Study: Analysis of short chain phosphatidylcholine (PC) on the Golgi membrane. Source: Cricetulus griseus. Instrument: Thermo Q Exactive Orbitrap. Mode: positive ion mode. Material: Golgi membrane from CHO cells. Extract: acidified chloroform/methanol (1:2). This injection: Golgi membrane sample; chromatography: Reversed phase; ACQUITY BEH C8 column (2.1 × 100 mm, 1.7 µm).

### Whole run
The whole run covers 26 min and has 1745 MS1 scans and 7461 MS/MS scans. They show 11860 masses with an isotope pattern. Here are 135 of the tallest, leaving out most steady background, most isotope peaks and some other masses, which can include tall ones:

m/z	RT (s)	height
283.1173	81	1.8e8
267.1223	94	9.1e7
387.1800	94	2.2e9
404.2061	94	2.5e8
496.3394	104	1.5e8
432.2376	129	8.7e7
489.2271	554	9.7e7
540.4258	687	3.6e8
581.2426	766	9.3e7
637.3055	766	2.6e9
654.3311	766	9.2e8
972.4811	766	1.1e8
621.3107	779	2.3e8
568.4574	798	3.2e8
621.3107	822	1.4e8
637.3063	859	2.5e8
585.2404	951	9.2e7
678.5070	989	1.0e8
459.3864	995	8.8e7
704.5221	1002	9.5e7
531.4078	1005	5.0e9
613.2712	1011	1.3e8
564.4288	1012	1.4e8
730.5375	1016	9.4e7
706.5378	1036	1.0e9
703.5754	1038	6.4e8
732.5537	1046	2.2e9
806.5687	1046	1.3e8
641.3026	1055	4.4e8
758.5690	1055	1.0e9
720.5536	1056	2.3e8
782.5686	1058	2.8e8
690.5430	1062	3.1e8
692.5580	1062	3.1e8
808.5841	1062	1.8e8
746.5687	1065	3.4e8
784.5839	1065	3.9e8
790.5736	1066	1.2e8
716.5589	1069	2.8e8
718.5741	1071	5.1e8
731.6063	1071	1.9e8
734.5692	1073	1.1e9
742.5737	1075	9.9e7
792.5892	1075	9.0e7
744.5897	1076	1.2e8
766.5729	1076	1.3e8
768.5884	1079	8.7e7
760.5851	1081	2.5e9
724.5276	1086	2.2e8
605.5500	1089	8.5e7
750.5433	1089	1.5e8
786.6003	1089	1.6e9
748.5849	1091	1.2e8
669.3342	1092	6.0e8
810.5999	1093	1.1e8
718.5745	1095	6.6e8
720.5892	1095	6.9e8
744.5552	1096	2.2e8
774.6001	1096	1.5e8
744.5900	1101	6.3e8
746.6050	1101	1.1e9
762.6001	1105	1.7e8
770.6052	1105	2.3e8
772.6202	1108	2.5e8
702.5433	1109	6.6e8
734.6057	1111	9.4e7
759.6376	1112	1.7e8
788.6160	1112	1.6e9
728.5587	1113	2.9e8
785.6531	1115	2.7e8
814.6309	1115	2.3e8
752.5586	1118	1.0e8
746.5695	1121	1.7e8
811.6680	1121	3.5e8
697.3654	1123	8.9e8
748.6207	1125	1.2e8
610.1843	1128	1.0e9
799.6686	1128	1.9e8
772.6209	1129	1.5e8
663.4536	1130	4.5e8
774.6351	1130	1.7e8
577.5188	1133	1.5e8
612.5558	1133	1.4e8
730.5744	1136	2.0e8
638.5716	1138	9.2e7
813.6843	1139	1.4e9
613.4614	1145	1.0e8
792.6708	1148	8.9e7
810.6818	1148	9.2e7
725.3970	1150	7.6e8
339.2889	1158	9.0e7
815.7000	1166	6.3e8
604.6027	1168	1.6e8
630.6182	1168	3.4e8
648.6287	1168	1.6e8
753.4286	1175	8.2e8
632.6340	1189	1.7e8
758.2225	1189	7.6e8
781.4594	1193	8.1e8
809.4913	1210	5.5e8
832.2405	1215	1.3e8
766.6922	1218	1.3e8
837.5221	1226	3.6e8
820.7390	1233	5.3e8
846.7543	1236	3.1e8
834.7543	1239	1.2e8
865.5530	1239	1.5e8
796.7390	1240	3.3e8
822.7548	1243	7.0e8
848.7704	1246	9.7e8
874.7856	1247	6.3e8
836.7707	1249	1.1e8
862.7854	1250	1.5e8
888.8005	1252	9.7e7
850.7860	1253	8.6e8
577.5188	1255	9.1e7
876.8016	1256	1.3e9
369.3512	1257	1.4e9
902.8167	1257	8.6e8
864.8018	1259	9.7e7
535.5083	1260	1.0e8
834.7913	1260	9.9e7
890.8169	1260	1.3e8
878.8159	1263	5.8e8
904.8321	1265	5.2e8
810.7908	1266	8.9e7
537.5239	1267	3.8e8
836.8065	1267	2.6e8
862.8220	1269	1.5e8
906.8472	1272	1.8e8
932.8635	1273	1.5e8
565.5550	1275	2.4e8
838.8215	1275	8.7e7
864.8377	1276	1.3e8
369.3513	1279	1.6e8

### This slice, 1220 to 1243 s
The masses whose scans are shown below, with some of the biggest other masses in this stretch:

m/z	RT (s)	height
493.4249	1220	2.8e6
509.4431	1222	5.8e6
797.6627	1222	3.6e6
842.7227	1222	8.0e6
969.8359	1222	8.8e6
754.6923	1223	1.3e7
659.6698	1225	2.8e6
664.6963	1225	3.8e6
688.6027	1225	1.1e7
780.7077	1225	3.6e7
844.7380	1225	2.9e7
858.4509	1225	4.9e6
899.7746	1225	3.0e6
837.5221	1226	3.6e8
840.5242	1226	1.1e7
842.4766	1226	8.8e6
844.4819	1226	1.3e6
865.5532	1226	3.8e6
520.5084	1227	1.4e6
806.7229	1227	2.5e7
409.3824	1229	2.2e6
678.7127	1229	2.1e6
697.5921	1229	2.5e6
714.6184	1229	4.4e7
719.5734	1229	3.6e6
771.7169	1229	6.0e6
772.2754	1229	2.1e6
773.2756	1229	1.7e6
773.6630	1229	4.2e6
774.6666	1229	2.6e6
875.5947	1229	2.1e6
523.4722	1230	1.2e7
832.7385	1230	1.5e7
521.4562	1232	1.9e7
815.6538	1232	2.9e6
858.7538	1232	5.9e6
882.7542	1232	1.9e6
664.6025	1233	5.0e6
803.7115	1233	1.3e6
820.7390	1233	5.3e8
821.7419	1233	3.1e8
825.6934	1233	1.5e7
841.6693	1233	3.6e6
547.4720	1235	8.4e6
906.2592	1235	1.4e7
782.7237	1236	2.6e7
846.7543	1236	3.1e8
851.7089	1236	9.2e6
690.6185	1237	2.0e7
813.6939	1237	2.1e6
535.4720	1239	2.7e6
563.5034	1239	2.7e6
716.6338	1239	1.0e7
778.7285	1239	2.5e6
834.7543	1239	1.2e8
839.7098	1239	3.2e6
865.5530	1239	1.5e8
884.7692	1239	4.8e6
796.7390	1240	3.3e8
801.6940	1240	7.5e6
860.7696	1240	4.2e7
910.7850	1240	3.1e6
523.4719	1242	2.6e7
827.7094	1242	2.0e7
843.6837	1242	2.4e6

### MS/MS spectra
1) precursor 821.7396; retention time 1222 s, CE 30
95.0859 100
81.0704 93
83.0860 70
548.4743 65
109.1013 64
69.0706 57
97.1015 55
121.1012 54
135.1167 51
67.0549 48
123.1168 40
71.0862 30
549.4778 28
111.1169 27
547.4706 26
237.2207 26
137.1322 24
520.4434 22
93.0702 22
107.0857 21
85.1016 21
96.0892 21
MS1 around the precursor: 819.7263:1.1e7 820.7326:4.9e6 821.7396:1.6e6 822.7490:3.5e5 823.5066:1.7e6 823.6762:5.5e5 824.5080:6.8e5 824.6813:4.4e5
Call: Low-mass fragments fit 137.1322 C10H17+, 135.1167 C10H15+, 121.1012 C9H13+, 111.1169 C8H15+, 109.1013 C8H13+, 107.0857 C8H11+, 97.1015 C7H13+, 95.0859 C7H11+, 93.0702 C7H9+, 85.1016 C6H13+, 83.0860 C6H11+, 81.0704 C6H9+, 71.0862 C5H11+, 69.0706 C5H9+, 67.0549 C5H7+.

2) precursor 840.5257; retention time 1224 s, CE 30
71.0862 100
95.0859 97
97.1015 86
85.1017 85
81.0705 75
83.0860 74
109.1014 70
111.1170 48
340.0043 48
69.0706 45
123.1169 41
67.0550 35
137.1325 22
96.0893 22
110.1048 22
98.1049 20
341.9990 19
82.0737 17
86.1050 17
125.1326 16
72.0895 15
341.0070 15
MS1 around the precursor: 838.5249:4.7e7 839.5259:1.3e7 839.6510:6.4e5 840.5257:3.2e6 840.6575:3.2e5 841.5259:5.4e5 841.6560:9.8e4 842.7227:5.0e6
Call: Low-mass fragments fit 137.1325 C10H17+, 125.1326 C9H17+, 111.1170 C8H15+, 109.1014 C8H13+, 97.1015 C7H13+, 95.0859 C7H11+, 85.1017 C6H13+, 83.0860 C6H11+, 81.0705 C6H9+, 71.0862 C5H11+, 69.0706 C5H9+, 67.0550 C5H7+.

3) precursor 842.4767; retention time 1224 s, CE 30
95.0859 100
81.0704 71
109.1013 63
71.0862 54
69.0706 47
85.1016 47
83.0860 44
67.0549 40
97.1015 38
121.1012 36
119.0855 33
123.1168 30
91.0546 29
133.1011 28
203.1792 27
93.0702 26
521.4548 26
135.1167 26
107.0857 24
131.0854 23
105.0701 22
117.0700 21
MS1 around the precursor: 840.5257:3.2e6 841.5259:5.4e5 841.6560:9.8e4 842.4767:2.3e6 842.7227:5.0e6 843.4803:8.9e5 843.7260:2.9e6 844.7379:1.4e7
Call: Low-mass fragments fit 135.1167 C10H15+, 133.1011 C10H13+, 131.0854 C10H11+, 121.1012 C9H13+, 119.0855 C9H11+, 117.0700 C9H9+, 109.1013 C8H13+, 107.0857 C8H11+, 105.0701 C8H9+, 97.1015 C7H13+, 95.0859 C7H11+, 93.0702 C7H9+, 91.0546 C7H7+, 85.1016 C6H13+, 83.0860 C6H11+, 81.0704 C6H9+, 71.0862 C5H11+, 69.0706 C5H9+, 67.0549 C5H7+. Possible markers: 91.0546 (benzyl or tropylium). The spectrum may be mixed.

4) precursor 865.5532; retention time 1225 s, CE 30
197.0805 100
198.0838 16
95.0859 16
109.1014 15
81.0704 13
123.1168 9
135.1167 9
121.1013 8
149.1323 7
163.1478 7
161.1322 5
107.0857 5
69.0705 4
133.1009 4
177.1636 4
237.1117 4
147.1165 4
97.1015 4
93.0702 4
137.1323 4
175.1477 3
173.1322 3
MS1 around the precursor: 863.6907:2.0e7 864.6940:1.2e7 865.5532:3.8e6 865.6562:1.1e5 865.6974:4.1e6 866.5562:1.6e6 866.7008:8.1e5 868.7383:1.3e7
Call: Low-mass fragments fit 163.1478 C12H19+, 149.1323 C11H17+, 135.1167 C10H15+, 121.1013 C9H13+, 109.1014 C8H13+, 95.0859 C7H11+, 81.0704 C6H9+. The spectrum may be mixed.

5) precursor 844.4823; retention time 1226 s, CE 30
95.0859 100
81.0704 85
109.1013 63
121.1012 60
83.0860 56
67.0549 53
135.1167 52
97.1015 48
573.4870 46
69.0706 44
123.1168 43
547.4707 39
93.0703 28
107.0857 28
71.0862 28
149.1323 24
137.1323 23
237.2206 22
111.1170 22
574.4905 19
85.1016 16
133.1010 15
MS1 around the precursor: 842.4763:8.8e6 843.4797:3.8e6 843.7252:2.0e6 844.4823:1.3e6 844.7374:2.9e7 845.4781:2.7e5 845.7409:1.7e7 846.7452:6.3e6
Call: Low-mass fragments fit 149.1323 C11H17+, 137.1323 C10H17+, 135.1167 C10H15+, 133.1010 C10H13+, 121.1012 C9H13+, 111.1170 C8H15+, 109.1013 C8H13+, 107.0857 C8H11+, 97.1015 C7H13+, 95.0859 C7H11+, 93.0703 C7H9+, 85.1016 C6H13+, 83.0860 C6H11+, 81.0704 C6H9+, 71.0862 C5H11+, 69.0706 C5H9+, 67.0549 C5H7+. The spectrum may be mixed.

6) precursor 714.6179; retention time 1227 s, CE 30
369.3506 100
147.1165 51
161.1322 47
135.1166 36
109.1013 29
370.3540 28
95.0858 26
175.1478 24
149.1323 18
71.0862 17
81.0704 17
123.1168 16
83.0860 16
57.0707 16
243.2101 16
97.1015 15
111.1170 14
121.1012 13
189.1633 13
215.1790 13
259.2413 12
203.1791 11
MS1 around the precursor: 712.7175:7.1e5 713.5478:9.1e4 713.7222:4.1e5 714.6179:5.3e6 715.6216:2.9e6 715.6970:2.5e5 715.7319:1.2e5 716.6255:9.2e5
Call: CE 22:6, C49H76O2, [M+NH4]+; cholesteryl ester by its class-specific fragments. Double-bond position and branching are not determined.
Assigned peaks:
215.1790: C16H23+
203.1791: C15H23+
189.1633: C14H21+
175.1478: C13H19+
161.1322: C12H17+
149.1323: C11H17+
147.1165: C11H15+
135.1166: C10H15+
121.1012: C9H13+
111.1170: C8H15+
109.1013: C8H13+
97.1015: C7H13+
95.0858: C7H11+
83.0860: C6H11+
81.0704: C6H9+
71.0862: C5H11+
57.0707: C4H9+

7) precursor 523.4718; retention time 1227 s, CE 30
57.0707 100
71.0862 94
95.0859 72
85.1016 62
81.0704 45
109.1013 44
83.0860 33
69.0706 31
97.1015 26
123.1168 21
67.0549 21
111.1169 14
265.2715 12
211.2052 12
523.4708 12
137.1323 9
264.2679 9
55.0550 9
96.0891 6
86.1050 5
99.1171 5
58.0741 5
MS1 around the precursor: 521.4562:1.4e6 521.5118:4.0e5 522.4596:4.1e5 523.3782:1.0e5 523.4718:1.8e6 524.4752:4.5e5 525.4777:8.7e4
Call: Ion C33H63O4+, likely [M+H-H2O]+ of C33H64O5; structure open. Confidence 0.94. Class: Glycerolipids.
Assigned peaks:
523.4708: C33H63O4+ (precursor)
211.2052: C14H27O+
137.1323: C10H17+
111.1169: C8H15+
109.1013: C8H13+
99.1171: C7H15+
97.1015: C7H13+
95.0859: C7H11+
85.1016: C6H13+
83.0860: C6H11+
81.0704: C6H9+
71.0862: C5H11+
69.0706: C5H9+
67.0549: C5H7+
57.0707: C4H9+
55.0550: C4H7+

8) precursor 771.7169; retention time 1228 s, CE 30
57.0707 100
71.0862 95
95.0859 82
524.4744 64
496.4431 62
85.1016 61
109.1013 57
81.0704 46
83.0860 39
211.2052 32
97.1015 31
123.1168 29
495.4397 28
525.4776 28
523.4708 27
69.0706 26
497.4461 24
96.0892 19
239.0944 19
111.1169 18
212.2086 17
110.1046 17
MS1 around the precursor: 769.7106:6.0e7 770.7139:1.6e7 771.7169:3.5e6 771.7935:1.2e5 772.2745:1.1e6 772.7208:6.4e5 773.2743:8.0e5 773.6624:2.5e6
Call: Low-mass fragments fit 111.1169 C8H15+, 109.1013 C8H13+, 97.1015 C7H13+, 95.0859 C7H11+, 85.1016 C6H13+, 83.0860 C6H11+, 81.0704 C6H9+, 71.0862 C5H11+, 69.0706 C5H9+.

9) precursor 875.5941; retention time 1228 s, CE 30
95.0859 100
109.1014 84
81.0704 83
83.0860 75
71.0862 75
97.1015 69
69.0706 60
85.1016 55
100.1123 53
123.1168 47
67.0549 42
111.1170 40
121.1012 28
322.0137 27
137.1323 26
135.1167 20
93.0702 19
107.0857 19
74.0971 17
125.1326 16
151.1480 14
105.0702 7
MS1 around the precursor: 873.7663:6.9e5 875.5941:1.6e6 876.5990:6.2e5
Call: Low-mass fragments fit 151.1480 C11H19+, 137.1323 C10H17+, 135.1167 C10H15+, 125.1326 C9H17+, 121.1012 C9H13+, 111.1170 C8H15+, 109.1014 C8H13+, 107.0857 C8H11+, 105.0702 C8H9+, 100.1123 C6H14N+, 97.1015 C7H13+, 95.0859 C7H11+, 93.0702 C7H9+, 85.1016 C6H13+, 83.0860 C6H11+, 81.0704 C6H9+, 74.0971 C4H12N+, 71.0862 C5H11+, 69.0706 C5H9+, 67.0549 C5H7+.

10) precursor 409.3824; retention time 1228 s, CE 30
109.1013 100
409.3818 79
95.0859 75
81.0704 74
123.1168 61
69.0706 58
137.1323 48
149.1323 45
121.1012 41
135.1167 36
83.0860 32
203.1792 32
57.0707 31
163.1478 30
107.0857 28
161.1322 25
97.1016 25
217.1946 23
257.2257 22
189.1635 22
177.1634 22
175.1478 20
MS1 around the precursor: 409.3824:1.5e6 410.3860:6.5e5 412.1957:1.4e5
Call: Tentative composition C30H49+. The call may need more than this one scan. Confidence 0.65.
Assigned peaks:
409.3818: C30H49+ (precursor)
217.1946: C16H25+ (loss of C14H24)
203.1792: C15H23+
189.1635: C14H21+
177.1634: C13H21+
175.1478: C13H19+
163.1478: C12H19+
161.1322: C12H17+
149.1323: C11H17+
137.1323: C10H17+
135.1167: C10H15+
121.1012: C9H13+
109.1013: C8H13+
107.0857: C8H11+
97.1016: C7H13+
95.0859: C7H11+
83.0860: C6H11+
81.0704: C6H9+
69.0706: C5H9+
57.0707: C4H9+

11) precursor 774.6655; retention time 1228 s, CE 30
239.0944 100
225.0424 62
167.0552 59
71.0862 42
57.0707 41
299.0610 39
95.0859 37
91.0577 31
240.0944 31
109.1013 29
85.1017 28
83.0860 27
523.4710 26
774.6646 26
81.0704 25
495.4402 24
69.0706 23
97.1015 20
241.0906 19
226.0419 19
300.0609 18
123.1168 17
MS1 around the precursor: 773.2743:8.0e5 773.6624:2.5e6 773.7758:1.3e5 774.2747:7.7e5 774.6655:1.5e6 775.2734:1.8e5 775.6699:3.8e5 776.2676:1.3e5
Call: Low-mass fragments fit 109.1013 C8H13+, 97.1015 C7H13+, 95.0859 C7H11+, 85.1017 C6H13+, 83.0860 C6H11+, 81.0704 C6H9+, 71.0862 C5H11+, 69.0706 C5H9+.

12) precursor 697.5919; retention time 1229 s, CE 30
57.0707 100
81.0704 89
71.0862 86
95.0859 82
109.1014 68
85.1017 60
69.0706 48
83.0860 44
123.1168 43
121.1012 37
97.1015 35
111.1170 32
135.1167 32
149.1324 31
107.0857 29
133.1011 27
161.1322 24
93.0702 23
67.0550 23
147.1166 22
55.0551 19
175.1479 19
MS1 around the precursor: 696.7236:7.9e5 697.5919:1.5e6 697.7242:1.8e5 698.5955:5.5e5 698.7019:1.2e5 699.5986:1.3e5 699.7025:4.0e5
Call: Elutes with scan 6, and the two masses fit one molecule, C49H76O2, as [M+NH4]+ there and [M+H]+ here. A weak lead: CE 22:6, C49H76O2, [M+H]+. This ion alone may not settle the call. Confidence 0.50.
Assigned peaks:
175.1479: C13H19+
161.1322: C12H17+
149.1324: C11H17+
147.1166: C11H15+
135.1167: C10H15+
133.1011: C10H13+
121.1012: C9H13+
111.1170: C8H15+
109.1014: C8H13+
107.0857: C8H11+
97.1015: C7H13+
95.0859: C7H11+
93.0702: C7H9+
85.1017: C6H13+
83.0860: C6H11+
81.0704: C6H9+
71.0862: C5H11+
69.0706: C5H9+
67.0550: C5H7+
57.0707: C4H9+
55.0551: C4H7+

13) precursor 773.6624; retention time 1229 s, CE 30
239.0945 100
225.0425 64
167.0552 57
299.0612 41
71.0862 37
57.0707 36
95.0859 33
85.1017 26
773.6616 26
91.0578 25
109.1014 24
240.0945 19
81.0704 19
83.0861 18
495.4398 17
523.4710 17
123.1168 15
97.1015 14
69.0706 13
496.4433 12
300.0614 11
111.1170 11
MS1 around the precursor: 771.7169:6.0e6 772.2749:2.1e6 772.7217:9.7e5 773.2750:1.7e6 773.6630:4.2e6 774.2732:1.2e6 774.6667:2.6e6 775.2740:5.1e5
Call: Tentative composition C44H89N2O8+. The call may need more than this one scan.

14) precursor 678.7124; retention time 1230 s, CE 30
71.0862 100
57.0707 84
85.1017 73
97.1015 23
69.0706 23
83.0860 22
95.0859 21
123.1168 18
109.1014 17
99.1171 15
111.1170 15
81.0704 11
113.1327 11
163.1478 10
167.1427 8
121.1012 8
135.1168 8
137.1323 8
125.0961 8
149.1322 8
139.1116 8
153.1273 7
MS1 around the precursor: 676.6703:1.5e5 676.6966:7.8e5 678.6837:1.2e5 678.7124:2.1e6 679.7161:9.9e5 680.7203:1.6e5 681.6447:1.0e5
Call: Low-mass fragments fit 149.1322 C11H17+, 137.1323 C10H17+, 135.1168 C10H15+, 125.0961 C8H13O+, 121.1012 C9H13+, 113.1327 C8H17+, 111.1170 C8H15+, 109.1014 C8H13+, 99.1171 C7H15+, 97.1015 C7H13+, 95.0859 C7H11+, 85.1017 C6H13+, 83.0860 C6H11+, 81.0704 C6H9+, 71.0862 C5H11+, 69.0706 C5H9+.

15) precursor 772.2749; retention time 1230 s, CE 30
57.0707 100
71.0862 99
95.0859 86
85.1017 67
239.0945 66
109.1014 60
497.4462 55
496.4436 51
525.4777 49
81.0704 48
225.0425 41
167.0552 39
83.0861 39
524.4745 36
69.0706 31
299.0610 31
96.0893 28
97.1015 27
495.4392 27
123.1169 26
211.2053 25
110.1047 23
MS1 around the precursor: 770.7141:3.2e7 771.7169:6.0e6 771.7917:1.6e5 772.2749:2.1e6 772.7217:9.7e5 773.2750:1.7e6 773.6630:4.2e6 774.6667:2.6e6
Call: Low-mass fragments fit 109.1014 C8H13+, 97.1015 C7H13+, 95.0859 C7H11+, 85.1017 C6H13+, 83.0861 C6H11+, 81.0704 C6H9+, 71.0862 C5H11+, 69.0706 C5H9+. The spectrum may be mixed.

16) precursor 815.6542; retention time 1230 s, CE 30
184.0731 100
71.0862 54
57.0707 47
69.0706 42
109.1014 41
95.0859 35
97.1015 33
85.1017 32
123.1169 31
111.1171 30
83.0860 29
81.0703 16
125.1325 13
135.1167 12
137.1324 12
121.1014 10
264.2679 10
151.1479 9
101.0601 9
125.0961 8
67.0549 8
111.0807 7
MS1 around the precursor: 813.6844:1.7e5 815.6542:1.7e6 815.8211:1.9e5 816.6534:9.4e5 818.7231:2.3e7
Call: Low-mass fragments fit 151.1479 C11H19+, 137.1324 C10H17+, 135.1167 C10H15+, 125.1325 C9H17+, 125.0961 C8H13O+, 121.1014 C9H13+, 111.1171 C8H15+, 111.0807 C7H11O+, 109.1014 C8H13+, 101.0601 C5H9O2+, 97.1015 C7H13+, 95.0859 C7H11+, 85.1017 C6H13+, 83.0860 C6H11+, 81.0703 C6H9+, 71.0862 C5H11+, 69.0706 C5H9+, 67.0549 C5H7+.

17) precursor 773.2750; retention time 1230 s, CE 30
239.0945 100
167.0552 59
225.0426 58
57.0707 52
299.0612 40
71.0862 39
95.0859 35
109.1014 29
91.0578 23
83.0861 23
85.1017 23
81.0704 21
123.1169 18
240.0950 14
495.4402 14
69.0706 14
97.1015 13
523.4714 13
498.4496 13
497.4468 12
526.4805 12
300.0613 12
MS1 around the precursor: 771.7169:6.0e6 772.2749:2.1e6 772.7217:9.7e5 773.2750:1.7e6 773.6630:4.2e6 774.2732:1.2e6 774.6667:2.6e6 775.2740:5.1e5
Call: Low-mass fragments fit 109.1014 C8H13+, 97.1015 C7H13+, 95.0859 C7H11+, 85.1017 C6H13+, 83.0861 C6H11+, 81.0704 C6H9+, 71.0862 C5H11+, 69.0706 C5H9+. The spectrum may be mixed.

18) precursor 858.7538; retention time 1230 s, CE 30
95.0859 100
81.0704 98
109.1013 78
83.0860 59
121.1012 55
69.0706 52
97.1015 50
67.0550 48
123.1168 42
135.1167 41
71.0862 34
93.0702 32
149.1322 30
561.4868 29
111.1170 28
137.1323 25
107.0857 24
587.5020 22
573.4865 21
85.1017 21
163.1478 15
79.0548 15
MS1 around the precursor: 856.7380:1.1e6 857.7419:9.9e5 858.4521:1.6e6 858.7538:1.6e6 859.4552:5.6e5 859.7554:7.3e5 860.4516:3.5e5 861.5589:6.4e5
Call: Tentative composition C54H100NO6+.
Assigned peaks:
561.4868: C36H65O4+
163.1478: C12H19+
149.1322: C11H17+
137.1323: C10H17+
135.1167: C10H15+
121.1012: C9H13+
111.1170: C8H15+
109.1013: C8H13+
107.0857: C8H11+
97.1015: C7H13+
95.0859: C7H11+
93.0702: C7H9+
85.1017: C6H13+
83.0860: C6H11+
81.0704: C6H9+
79.0548: C6H7+
71.0862: C5H11+
69.0706: C5H9+
67.0550: C5H7+

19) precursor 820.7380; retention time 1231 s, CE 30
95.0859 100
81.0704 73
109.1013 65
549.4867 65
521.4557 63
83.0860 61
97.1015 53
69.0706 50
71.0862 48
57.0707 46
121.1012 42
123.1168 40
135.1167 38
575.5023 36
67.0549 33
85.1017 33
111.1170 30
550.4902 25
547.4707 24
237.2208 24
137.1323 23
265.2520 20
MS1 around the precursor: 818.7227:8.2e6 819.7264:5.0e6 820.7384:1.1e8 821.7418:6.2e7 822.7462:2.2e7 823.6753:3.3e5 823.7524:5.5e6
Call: Level 3: TG 48:2 | C51H94O6 | [M+NH4]+.
Assigned peaks:
575.5023: C37H67O4+
549.4867: C35H65O4+
521.4557: C33H61O4+
237.2208: C16H29O+
137.1323: C10H17+
135.1167: C10H15+
121.1012: C9H13+
111.1170: C8H15+
109.1013: C8H13+
97.1015: C7H13+
95.0859: C7H11+
85.1017: C6H13+
83.0860: C6H11+
81.0704: C6H9+
71.0862: C5H11+
69.0706: C5H9+
67.0549: C5H7+
57.0707: C4H9+

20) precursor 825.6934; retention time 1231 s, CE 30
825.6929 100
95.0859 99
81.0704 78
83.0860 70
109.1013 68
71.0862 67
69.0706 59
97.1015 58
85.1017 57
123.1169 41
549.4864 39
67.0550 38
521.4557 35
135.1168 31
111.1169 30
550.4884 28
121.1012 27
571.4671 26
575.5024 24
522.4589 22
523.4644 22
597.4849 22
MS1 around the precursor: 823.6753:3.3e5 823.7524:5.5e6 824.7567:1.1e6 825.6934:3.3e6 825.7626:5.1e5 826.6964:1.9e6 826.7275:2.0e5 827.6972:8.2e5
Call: Appears at about the same time as scan 19, and the two masses fit one molecule, C51H94O6, as [M+NH4]+ there and [M+Na]+ here. So this ion is probably C51H94NaO6+.
Assigned peaks:
825.6929: C51H94NaO6+ (precursor)
597.4849: C37H66NaO4+
549.4864: C33H66NaO4+
135.1168: C10H15+
121.1012: C9H13+
111.1169: C8H15+
109.1013: C8H13+
97.1015: C7H13+
95.0859: C7H11+
85.1017: C6H13+
83.0860: C6H11+
81.0704: C6H9+
71.0862: C5H11+
69.0706: C5H9+
67.0550: C5H7+

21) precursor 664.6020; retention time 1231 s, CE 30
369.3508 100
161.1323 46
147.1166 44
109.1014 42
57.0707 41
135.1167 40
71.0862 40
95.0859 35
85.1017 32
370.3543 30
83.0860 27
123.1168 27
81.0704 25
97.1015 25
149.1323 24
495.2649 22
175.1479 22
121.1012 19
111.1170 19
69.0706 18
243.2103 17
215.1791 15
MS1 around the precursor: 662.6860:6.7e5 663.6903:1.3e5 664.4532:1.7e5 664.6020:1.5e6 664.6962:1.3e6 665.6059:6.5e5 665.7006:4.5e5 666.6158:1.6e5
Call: Lipid: CE 18:3 (C45H74O2, [M+NH4]+).
Assigned peaks:
243.2103: C18H27+
215.1791: C16H23+
175.1479: C13H19+
161.1323: C12H17+
149.1323: C11H17+
147.1166: C11H15+
135.1167: C10H15+
121.1012: C9H13+
111.1170: C8H15+
109.1014: C8H13+
97.1015: C7H13+
95.0859: C7H11+
85.1017: C6H13+
83.0860: C6H11+
81.0704: C6H9+
71.0862: C5H11+
69.0706: C5H9+
57.0707: C4H9+

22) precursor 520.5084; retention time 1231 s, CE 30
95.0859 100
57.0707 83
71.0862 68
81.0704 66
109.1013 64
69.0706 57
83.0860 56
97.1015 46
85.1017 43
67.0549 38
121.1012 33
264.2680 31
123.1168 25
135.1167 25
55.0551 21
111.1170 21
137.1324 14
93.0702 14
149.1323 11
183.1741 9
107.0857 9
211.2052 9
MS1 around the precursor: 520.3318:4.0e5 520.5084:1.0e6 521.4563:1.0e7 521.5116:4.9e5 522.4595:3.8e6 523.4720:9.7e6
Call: [M+H-H2O]+ of Cer 18:1;O2/16:0, C34H67NO3 (rule-based lipid annotation).
Assigned peaks:
211.2052: C14H27O+
183.1741: C12H23O+
149.1323: C11H17+
137.1324: C10H17+
135.1167: C10H15+
121.1012: C9H13+
111.1170: C8H15+
109.1013: C8H13+
107.0857: C8H11+
97.1015: C7H13+
95.0859: C7H11+
93.0702: C7H9+
85.1017: C6H13+
83.0860: C6H11+
81.0704: C6H9+
71.0862: C5H11+
69.0706: C5H9+
67.0549: C5H7+
57.0707: C4H9+
55.0551: C4H7+

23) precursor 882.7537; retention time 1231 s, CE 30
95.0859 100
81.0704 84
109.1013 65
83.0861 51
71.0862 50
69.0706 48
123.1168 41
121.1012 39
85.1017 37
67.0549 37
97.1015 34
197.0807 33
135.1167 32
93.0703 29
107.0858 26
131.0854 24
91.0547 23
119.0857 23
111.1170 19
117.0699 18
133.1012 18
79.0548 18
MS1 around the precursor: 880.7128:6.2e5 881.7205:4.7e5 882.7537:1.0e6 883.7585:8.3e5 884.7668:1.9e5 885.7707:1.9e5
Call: Tentative composition C56H100NO6+.
Assigned peaks:
197.0807: C10H13O4+
135.1167: C10H15+
133.1012: C10H13+
131.0854: C10H11+
121.1012: C9H13+
119.0857: C9H11+
117.0699: C9H9+
111.1170: C8H15+
109.1013: C8H13+
107.0858: C8H11+
97.1015: C7H13+
95.0859: C7H11+
93.0703: C7H9+
91.0547: C7H7+
85.1017: C6H13+
83.0861: C6H11+
81.0704: C6H9+
79.0548: C6H7+
71.0862: C5H11+
69.0706: C5H9+
67.0549: C5H7+

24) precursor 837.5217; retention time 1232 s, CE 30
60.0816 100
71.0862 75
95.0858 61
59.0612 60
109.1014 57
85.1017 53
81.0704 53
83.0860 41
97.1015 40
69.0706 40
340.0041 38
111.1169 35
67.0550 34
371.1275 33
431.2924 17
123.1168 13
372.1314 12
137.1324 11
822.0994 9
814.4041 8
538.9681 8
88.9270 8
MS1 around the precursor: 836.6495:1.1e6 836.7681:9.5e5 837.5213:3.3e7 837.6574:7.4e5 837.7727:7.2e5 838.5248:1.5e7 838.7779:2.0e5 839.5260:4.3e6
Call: Low-mass fragments fit 137.1324 C10H17+, 111.1169 C8H15+, 109.1014 C8H13+, 97.1015 C7H13+, 95.0858 C7H11+, 85.1017 C6H13+, 83.0860 C6H11+, 81.0704 C6H9+, 71.0862 C5H11+, 69.0706 C5H9+.

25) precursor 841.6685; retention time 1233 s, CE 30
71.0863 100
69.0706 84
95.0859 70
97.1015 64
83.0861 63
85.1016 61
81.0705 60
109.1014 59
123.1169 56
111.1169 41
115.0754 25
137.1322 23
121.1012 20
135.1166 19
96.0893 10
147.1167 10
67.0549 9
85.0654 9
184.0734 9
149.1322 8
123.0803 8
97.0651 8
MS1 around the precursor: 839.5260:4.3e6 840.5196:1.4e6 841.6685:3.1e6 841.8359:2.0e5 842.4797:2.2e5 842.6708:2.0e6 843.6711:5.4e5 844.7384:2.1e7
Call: Comes out with scan 19, and together they fit one molecule, C51H94O6, as [M+NH4]+ there and [M+K]+ here. So this ion is probably C51H94KO6+.
Assigned peaks:
149.1322: C11H17+
147.1167: C11H15+
137.1322: C10H17+
135.1166: C10H15+
123.0803: C8H11O+
121.1012: C9H13+
115.0754: C6H11O2+
111.1169: C8H15+
109.1014: C8H13+
97.1015: C7H13+
97.0651: C6H9O+
95.0859: C7H11+
85.1016: C6H13+
85.0654: C5H9O+
83.0861: C6H11+
81.0705: C6H9+
71.0863: C5H11+
69.0706: C5H9+
67.0549: C5H7+

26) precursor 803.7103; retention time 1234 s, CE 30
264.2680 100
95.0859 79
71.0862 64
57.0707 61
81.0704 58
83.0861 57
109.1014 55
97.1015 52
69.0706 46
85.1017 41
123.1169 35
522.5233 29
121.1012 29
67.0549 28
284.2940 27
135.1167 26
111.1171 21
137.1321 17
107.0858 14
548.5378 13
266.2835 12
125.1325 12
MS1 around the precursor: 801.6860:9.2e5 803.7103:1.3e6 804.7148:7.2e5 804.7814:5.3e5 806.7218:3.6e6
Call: Appears at about the same time as scan 19, and together they fit one molecule, C51H94O6, as [M+NH4]+ there and [M+H]+ here. That would make the ion C51H95O6+.
Assigned peaks:
137.1321: C10H17+
135.1167: C10H15+
125.1325: C9H17+
121.1012: C9H13+
111.1171: C8H15+
109.1014: C8H13+
107.0858: C8H11+
97.1015: C7H13+
95.0859: C7H11+
85.1017: C6H13+
83.0861: C6H11+
81.0704: C6H9+
71.0862: C5H11+
69.0706: C5H9+
67.0549: C5H7+
57.0707: C4H9+

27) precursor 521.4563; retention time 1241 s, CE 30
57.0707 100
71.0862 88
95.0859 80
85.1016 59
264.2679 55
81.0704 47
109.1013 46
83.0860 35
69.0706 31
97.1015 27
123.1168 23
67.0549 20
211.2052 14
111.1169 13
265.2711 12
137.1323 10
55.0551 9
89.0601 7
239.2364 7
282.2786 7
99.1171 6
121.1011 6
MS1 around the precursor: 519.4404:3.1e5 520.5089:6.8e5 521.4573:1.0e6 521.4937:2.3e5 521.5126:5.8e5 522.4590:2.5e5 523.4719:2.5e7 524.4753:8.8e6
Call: Appears at about the same time as scan 19, whose fragments include this mass, so it may be a piece broken off in the ion source. From this scan alone: Ion C33H61O4+, likely [M+H-H2O]+ of C33H62O5; structure open. Confidence 0.90. Class: Glycerolipids.
Assigned peaks:
211.2052: C14H27O+
137.1323: C10H17+
121.1011: C9H13+
111.1169: C8H15+
109.1013: C8H13+
99.1171: C7H15+
97.1015: C7H13+
95.0859: C7H11+
85.1016: C6H13+
83.0860: C6H11+
81.0704: C6H9+
71.0862: C5H11+
69.0706: C5H9+
67.0549: C5H7+
57.0707: C4H9+
55.0551: C4H7+

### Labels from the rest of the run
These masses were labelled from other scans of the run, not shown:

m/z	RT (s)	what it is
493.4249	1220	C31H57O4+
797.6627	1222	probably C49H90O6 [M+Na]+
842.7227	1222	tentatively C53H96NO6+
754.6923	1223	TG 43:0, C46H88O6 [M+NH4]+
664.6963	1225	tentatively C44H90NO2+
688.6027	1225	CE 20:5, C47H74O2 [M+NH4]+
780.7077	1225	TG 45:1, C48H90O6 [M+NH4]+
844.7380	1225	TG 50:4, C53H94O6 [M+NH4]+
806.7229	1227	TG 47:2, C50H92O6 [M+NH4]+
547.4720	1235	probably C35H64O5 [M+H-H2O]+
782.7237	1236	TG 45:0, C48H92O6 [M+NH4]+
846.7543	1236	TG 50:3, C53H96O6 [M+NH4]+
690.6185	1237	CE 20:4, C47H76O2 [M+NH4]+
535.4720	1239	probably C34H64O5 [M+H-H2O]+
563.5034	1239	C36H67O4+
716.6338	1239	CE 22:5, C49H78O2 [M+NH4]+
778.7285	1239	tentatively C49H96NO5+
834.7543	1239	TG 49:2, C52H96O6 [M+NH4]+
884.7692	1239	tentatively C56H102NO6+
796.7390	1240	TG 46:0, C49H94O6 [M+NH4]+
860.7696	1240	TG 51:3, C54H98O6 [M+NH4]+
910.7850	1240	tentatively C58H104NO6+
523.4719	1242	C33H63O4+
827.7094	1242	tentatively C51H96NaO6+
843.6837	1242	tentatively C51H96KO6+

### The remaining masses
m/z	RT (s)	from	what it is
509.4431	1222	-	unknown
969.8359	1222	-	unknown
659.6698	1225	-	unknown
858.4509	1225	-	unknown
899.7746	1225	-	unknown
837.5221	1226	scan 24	unknown
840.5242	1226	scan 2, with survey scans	probably an isotope peak of 837.5221
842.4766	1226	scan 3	unknown
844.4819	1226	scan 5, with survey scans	probably an isotope peak of 842.4766
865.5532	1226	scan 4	unknown
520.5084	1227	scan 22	Cer 18:1;O2/16:0, C34H67NO3 [M+H-H2O]+
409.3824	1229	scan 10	tentatively C30H49+
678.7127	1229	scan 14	unknown
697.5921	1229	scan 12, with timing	probably [M+H]+ of the molecule that gives 714.6184 (CE 22:6)
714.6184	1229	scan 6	CE 22:6, C49H76O2 [M+NH4]+
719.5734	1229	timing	probably [M+Na]+ of the molecule that gives 714.6184 (CE 22:6)
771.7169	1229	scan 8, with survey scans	probably an isotope peak of 768.7078
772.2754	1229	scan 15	unknown
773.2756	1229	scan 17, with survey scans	probably an isotope peak of 772.2754
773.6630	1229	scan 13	tentatively C44H89N2O8+
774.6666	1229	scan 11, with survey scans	probably an isotope peak of 773.6630
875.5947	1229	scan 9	unknown
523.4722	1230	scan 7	probably C33H64O5 [M+H-H2O]+
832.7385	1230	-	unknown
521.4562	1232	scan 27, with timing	C33H61O4+, probably an in-source fragment of the molecule that gives 820.7390 (TG 48:2)
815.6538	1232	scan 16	unknown
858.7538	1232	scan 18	tentatively C54H100NO6+
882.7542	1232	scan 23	tentatively C56H100NO6+
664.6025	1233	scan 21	CE 18:3, C45H74O2 [M+NH4]+
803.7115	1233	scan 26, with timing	probably [M+H]+ of the molecule that gives 820.7390 (TG 48:2)
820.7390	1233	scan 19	TG 48:2, C51H94O6 [M+NH4]+
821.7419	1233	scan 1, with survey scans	probably an isotope peak of 820.7390
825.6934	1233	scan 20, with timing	probably [M+Na]+ of the molecule that gives 820.7390 (TG 48:2)
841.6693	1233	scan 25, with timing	probably [M+K]+ of the molecule that gives 820.7390 (TG 48:2)
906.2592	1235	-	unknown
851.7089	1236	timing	probably [M+Na]+ of the molecule that gives 846.7543 (TG 50:3)
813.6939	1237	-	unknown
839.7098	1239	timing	probably [M+Na]+ of the molecule that gives 834.7543 (TG 49:2)
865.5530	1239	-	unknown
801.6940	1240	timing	probably [M+Na]+ of the molecule that gives 796.7390 (TG 46:0)

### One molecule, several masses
- At 1229 s, 3 masses probably come from one molecule, CE 22:6 (C49H76O2): 714.6184 [M+NH4]+, 697.5921 [M+H]+ and 719.5734 [M+Na]+.
- At 1233 s, 5 masses probably come from one molecule, TG 48:2 (C51H94O6): 820.7390 [M+NH4]+, 803.7115 [M+H]+, 825.6934 [M+Na]+, 841.6693 [M+K]+ and 521.4562 fragment.
- At 1236 s, 2 masses probably come from one molecule, TG 50:3 (C53H96O6): 846.7543 [M+NH4]+ and 851.7089 [M+Na]+.
- At 1239 s, 2 masses probably come from one molecule, TG 49:2 (C52H96O6): 834.7543 [M+NH4]+ and 839.7098 [M+Na]+.
- At 1240 s, 2 masses probably come from one molecule, TG 46:0 (C49H94O6): 796.7390 [M+NH4]+ and 801.6940 [M+Na]+.